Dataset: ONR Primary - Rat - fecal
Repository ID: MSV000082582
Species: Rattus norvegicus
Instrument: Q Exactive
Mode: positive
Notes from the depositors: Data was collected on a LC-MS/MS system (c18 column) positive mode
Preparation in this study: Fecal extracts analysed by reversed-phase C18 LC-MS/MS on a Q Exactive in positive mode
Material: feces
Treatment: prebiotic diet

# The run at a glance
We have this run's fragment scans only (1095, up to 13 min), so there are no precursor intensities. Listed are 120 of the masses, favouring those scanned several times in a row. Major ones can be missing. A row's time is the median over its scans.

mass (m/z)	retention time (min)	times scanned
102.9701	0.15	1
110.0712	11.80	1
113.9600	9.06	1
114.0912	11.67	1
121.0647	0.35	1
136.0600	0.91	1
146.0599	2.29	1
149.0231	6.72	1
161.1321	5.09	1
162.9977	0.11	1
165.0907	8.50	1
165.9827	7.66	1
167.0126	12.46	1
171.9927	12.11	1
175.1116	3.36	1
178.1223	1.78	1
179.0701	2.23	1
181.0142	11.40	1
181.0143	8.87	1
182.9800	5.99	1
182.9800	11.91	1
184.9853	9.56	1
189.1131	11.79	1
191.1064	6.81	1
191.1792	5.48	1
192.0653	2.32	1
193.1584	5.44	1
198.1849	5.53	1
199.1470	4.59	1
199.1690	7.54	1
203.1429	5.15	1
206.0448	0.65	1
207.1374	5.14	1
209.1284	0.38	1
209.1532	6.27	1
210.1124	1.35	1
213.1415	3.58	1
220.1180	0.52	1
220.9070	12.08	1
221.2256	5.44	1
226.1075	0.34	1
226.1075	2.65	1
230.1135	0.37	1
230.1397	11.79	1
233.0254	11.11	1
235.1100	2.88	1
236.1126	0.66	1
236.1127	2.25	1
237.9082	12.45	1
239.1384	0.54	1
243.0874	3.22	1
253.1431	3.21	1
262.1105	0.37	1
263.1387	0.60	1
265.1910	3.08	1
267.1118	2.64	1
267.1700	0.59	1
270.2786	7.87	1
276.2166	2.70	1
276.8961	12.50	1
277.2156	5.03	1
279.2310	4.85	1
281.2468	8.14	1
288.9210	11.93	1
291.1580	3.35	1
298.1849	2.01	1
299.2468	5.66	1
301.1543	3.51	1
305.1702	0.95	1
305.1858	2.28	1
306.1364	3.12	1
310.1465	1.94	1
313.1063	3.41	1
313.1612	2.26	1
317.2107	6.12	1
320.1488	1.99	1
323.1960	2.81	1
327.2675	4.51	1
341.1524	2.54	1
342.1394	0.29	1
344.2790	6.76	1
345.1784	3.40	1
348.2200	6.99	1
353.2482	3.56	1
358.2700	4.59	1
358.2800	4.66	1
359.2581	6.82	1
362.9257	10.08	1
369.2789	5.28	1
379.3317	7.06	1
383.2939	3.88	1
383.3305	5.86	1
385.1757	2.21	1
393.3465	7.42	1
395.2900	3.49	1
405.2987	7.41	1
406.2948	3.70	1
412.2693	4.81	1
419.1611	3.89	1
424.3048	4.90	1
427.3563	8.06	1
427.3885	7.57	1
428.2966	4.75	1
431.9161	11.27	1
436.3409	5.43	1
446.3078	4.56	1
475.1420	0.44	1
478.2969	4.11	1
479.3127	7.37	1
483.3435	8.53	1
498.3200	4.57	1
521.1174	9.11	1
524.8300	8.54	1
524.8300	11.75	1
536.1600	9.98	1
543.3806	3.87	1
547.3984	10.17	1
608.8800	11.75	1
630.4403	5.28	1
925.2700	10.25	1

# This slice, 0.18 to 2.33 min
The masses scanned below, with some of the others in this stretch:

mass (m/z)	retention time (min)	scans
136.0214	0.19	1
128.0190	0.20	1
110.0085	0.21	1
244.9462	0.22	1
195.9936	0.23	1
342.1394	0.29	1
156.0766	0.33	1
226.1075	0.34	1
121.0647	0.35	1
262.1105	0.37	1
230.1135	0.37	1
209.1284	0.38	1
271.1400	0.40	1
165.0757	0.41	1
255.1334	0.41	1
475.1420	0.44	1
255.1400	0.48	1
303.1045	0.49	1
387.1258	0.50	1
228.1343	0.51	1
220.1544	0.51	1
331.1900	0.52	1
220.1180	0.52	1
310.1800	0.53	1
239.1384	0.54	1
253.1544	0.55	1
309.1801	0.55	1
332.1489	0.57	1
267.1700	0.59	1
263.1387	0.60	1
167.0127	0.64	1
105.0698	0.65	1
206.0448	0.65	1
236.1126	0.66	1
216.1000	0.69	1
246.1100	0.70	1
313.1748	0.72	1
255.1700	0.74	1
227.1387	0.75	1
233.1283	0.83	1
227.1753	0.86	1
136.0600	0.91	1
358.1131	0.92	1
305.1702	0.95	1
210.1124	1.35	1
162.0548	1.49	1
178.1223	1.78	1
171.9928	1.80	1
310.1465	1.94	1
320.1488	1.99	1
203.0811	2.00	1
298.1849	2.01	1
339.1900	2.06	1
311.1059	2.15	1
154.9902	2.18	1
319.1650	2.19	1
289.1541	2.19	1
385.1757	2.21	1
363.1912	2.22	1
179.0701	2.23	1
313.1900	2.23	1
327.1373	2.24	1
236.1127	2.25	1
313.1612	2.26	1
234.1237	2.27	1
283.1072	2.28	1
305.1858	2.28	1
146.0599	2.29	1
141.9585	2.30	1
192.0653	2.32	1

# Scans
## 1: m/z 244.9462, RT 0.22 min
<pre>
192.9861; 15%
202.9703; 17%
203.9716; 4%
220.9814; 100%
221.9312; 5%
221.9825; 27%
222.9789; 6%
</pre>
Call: Reads as inorganic or metal-containing ion. (p = 0.80)

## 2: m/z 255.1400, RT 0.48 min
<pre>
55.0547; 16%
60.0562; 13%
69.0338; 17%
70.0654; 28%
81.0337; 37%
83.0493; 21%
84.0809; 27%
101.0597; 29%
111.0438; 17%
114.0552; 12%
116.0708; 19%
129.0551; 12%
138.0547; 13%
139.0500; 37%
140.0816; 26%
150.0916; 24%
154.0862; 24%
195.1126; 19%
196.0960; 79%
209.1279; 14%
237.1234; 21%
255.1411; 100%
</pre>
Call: Low-mass fragments fit 101.0597 C5H9O2+, 83.0493 C5H7O+, 81.0337 C5H5O+, 69.0338 C4H5O+, 55.0547 C4H7+.

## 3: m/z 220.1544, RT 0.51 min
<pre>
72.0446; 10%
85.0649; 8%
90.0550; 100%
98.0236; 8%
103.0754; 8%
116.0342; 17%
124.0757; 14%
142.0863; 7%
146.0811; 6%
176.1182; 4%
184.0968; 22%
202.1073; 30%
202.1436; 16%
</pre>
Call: Ion C10H22NO4+, likely [M+H]+ of C10H21NO4; structure open. A better scan would help confirm this. (p = 0.90)

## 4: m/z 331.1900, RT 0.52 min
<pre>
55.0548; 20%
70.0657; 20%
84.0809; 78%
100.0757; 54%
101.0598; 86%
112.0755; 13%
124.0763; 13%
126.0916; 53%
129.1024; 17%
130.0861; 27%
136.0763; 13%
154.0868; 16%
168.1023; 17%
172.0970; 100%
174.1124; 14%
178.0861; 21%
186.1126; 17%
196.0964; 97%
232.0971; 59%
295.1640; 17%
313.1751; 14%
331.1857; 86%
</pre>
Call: Low-mass fragments fit 130.0861 C6H12NO2+, 126.0916 C7H12NO+, 101.0598 C5H9O2+, 100.0757 C5H10NO+, 84.0809 C5H10N+. Possible markers: 84.0809 (lysine or pipecolate immonium).

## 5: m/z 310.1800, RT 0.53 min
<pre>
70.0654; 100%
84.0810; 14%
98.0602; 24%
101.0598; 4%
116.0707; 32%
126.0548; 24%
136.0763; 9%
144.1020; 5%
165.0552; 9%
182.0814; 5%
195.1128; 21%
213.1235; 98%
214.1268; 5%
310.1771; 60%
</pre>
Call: Low-mass fragments fit 126.0548 C6H8NO2+, 116.0707 C5H10NO2+, 98.0602 C5H8NO+, 84.0810 C5H10N+, 70.0654 C4H8N+. Possible markers: 70.0654 (proline immonium).

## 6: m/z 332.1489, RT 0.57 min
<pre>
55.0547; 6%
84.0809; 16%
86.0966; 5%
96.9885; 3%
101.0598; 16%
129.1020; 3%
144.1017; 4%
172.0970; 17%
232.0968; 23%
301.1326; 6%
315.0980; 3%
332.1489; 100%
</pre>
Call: Fragment formulas: 232.0968 C13H14NO3+, 172.0970 C8H14NO3+, 84.0809 C5H10N+. Tentative composition C18H22NO5+. (p = 0.72)

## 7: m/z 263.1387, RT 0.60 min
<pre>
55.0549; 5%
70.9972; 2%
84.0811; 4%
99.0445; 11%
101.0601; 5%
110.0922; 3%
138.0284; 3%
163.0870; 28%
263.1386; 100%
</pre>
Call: Fragment formulas: 163.0870 C9H11N2O+, 101.0601 C5H9O2+, 99.0445 C5H7O2+, 84.0811 C5H10N+, 55.0549 C4H7+. The ion is C14H19N2O3+. (p = 0.97)

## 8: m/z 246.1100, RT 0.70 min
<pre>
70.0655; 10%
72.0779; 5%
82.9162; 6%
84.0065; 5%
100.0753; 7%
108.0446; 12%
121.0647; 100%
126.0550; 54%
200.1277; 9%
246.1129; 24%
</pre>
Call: Fragment formulas: 126.0550 C6H8NO2+, 121.0647 C8H9O+, 108.0446 C6H6NO+, 100.0753 C5H10NO+, 70.0655 C4H8N+. The ion is C14H16NO3+. (p = 0.91)

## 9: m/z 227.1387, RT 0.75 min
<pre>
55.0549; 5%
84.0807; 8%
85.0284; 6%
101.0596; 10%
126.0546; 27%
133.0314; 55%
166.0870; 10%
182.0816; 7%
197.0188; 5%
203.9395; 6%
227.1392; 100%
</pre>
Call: The ion is C11H19N2O3+. This ion alone may not settle the call. (p = 0.94)

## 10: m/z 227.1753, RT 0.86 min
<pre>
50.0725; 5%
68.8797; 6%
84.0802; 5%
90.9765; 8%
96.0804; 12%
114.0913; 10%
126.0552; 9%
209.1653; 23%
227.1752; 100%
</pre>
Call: Peaks explained: 209.1653 C12H21N2O+, 114.0913 C6H12NO+, 96.0804 C6H10N+. The ion is C12H23N2O2+. (p = 0.97)

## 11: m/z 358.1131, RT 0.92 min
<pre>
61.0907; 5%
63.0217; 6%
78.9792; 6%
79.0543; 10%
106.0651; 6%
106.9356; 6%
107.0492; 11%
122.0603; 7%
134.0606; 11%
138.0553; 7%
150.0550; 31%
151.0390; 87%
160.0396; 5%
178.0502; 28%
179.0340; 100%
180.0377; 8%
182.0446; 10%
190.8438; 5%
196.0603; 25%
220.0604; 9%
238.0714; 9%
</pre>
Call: Fragments: 179.0340 C9H7O4+, 178.0502 C9H8NO3+, 151.0390 C8H7O3+, 150.0550 C8H8NO2+. The ion is C15H20NO9+. (p = 1.00) Class: Carboxylic acids and derivatives.

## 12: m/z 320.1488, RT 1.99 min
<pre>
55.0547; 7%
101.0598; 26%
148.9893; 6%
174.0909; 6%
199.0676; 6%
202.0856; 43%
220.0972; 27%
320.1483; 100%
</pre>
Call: Fragments: 220.0972 C12H14NO3+, 202.0856 C12H12NO2+, 101.0598 C5H9O2+, 55.0547 C4H7+. Tentative composition C17H22NO5+. (p = 0.60)

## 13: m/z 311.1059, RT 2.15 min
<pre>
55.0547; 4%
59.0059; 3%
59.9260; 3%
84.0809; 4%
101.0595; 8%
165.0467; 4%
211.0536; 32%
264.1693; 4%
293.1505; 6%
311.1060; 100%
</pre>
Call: Candidate ion formulas, none certain: C14H19N2O4S+ 0.20. Low-mass fragments fit 101.0595 C5H9O2+, 84.0809 C5H10N+, 55.0547 C4H7+.

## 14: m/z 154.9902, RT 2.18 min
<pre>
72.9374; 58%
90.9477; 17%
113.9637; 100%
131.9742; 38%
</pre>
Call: Reads as inorganic or metal-containing ion. (p = 0.80)

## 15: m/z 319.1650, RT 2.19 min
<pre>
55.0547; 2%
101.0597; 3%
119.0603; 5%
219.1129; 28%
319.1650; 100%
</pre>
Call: Candidate ion formulas, none certain: C17H23N2O4+ 0.87. The first would be C17H22N2O4 as [M+H]+. If C17H23N2O4+: fragments: 219.1129 C12H15N2O2+, 119.0603 C7H7N2+, 101.0597 C5H9O2+, 55.0547 C4H7+.

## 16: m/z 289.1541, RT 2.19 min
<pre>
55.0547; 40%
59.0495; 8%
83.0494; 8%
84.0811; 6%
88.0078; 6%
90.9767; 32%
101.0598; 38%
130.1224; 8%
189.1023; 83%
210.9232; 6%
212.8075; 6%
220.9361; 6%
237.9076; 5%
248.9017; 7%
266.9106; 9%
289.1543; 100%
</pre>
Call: Candidate ion formulas, none certain: C16H21N2O3+ 0.71. The first would be C16H20N2O3 as [M+H]+. If C16H21N2O3+: fragment formulas: 189.1023 C11H13N2O+, 130.1224 C7H16NO+, 101.0598 C5H9O2+, 83.0494 C5H7O+, 59.0495 C3H7O+, 55.0547 C4H7+.

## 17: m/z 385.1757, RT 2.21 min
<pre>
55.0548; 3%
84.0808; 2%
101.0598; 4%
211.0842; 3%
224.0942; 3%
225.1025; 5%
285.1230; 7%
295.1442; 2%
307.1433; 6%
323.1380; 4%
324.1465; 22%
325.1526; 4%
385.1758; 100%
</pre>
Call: Candidate ion formulas, none certain: C21H25N2O5+ 0.88. The first would be C21H24N2O5 as [M+H]+. If C21H25N2O5+: fragment formulas: 307.1433 C19H19N2O2+, 285.1230 C16H17N2O3+, 225.1025 C14H13N2O+, 101.0598 C5H9O2+.

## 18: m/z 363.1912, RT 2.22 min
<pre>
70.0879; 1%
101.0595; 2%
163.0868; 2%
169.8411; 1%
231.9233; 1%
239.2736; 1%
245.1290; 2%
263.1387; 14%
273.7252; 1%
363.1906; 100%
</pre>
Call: Tentative composition C19H27N2O5+. A better scan would help confirm this. (p = 0.70).
Structure candidates for C19H26N2O5 [M+H]+, most likely first: CC(C)(C)OC(=O)N1CCCC1C(=O)NC(Cc1ccccc1)C(=O)O (0.24); CC(C)(C)OC(=O)NC(Cc1ccccc1)C(=O)N1CCCC1C(=O)O (0.12); not listed (0.64)

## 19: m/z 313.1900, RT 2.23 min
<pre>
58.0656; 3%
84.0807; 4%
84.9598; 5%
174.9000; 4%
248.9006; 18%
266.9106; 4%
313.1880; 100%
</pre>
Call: Low-mass fragments fit 84.0807 C5H10N+, 58.0656 C3H8N+. Possible markers: 84.0807 (lysine or pipecolate immonium).

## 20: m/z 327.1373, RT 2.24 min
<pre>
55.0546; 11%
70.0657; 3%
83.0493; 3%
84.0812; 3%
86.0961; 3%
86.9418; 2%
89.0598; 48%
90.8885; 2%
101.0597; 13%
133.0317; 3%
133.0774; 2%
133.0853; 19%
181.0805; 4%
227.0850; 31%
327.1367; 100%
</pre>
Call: Candidate ion formulas, none certain: C15H23N2O4S+ 0.37. Low-mass fragments fit 101.0597 C5H9O2+, 89.0598 C4H9O2+, 84.0812 C5H10N+, 70.0657 C4H8N+, 55.0546 C4H7+. Possible markers: 89.0598 (polyethylene glycol unit).

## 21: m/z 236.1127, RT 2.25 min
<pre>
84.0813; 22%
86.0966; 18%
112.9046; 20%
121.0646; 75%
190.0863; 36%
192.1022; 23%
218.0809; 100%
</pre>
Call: Low-mass fragments fit 86.0966 C5H12N+, 84.0813 C5H10N+. Possible markers: 86.0966 (leucine or isoleucine immonium), 84.0813 (lysine or pipecolate immonium).

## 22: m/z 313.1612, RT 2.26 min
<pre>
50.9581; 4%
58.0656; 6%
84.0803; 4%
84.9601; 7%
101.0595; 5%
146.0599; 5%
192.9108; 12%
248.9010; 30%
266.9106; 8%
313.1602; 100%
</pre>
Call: Low-mass fragments fit 101.0595 C5H9O2+, 84.0803 C5H10N+, 58.0656 C3H8N+.

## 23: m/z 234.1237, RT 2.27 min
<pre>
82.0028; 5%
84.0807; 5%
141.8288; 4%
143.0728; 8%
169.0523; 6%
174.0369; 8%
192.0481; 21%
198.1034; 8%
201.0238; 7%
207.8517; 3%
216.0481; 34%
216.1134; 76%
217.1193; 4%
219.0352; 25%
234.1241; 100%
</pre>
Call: Ion C12H16N3O2+, likely [M+H]+ of C12H15N3O2; structure open. A better scan would help confirm this. (p = 0.83)

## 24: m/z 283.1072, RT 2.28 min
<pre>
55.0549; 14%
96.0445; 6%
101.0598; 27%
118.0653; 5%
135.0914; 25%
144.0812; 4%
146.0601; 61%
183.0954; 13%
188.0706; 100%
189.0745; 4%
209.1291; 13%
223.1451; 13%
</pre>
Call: The ion is C16H15N2O3+. A better scan would help confirm this. (p = 0.92).
Structure candidates for C16H15N2O3 [M]+, most likely first: O=C(O)C(Cc1c[nH]c2ccccc12)[n+]1cccc(O)c1 (in silico) (0.18); not listed (0.82)

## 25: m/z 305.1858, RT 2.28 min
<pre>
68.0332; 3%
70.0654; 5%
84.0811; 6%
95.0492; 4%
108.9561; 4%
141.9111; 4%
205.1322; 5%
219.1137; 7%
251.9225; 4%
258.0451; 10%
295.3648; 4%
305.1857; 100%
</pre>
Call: Assigned product ions: 219.1137 C12H15N2O2+, 84.0811 C5H10N+. Tentative composition C17H25N2O3+.

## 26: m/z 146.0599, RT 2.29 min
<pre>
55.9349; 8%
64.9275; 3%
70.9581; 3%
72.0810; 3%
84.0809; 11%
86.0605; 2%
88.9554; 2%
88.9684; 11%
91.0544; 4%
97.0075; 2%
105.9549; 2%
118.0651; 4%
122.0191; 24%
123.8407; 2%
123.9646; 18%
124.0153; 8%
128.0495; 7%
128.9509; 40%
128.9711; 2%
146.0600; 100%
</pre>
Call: Fragments: 128.0495 C9H6N+, 118.0651 C8H8N+, 91.0544 C7H7+. The ion is C9H8NO+. Some main peaks are unassigned, so the spectrum may be mixed.

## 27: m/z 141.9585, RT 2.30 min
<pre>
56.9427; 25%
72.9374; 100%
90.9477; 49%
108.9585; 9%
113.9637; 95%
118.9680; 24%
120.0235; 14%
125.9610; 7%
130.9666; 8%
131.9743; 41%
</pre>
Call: Reads as inorganic or metal-containing ion. (p = 0.80)

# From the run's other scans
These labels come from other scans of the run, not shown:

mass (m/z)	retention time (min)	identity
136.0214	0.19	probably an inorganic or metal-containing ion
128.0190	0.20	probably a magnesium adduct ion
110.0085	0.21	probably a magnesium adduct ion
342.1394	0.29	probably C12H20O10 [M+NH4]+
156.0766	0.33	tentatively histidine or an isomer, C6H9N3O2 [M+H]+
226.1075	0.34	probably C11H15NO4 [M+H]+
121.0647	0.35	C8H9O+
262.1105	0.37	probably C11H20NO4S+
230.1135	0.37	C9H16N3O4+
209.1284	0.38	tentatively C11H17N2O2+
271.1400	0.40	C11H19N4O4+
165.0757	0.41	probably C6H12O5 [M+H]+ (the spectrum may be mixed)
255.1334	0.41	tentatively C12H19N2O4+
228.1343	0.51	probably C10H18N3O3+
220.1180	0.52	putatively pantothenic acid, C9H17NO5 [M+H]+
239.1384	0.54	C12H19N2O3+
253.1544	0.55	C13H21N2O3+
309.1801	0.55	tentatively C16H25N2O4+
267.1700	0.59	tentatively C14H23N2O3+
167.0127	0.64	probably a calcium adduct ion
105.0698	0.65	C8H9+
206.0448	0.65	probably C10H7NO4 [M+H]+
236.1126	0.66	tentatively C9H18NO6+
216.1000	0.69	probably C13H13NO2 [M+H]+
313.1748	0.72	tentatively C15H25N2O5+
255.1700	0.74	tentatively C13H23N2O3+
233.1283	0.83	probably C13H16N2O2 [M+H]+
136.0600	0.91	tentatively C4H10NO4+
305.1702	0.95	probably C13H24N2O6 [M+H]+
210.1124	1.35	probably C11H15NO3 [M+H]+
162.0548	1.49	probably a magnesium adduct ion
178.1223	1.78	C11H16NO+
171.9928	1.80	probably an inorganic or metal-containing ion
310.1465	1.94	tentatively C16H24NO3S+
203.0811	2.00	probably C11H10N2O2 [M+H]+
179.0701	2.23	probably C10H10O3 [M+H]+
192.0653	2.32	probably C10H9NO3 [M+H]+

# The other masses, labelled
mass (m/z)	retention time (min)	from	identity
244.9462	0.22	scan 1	probably an inorganic or metal-containing ion
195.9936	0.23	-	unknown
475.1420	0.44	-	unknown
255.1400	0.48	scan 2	unknown
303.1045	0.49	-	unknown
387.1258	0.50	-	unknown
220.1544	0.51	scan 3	probably C10H21NO4 [M+H]+
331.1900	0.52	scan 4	unknown
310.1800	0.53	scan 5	unknown
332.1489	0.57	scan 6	tentatively C18H22NO5+
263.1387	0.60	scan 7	C14H19N2O3+
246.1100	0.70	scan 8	C14H16NO3+
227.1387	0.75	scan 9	probably C11H19N2O3+
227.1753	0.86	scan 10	C12H23N2O2+
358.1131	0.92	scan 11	C15H20NO9+
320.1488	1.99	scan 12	tentatively C17H22NO5+
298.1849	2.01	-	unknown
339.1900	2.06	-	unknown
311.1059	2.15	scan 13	unknown
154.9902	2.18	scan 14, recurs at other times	probably an inorganic or metal-containing ion (perhaps background, or a peak's tail)
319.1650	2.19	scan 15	unknown
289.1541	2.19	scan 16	unknown
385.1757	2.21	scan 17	unknown
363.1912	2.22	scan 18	tentatively C19H27N2O5+
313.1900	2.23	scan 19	unknown
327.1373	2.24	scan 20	unknown
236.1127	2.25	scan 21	unknown
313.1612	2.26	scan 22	unknown
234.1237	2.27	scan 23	probably C12H15N3O2 [M+H]+
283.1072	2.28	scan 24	probably C16H15N2O3+
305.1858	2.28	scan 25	tentatively C17H25N2O3+
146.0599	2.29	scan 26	probably C9H8NO+ (the spectrum may be mixed)
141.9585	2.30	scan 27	probably an inorganic or metal-containing ion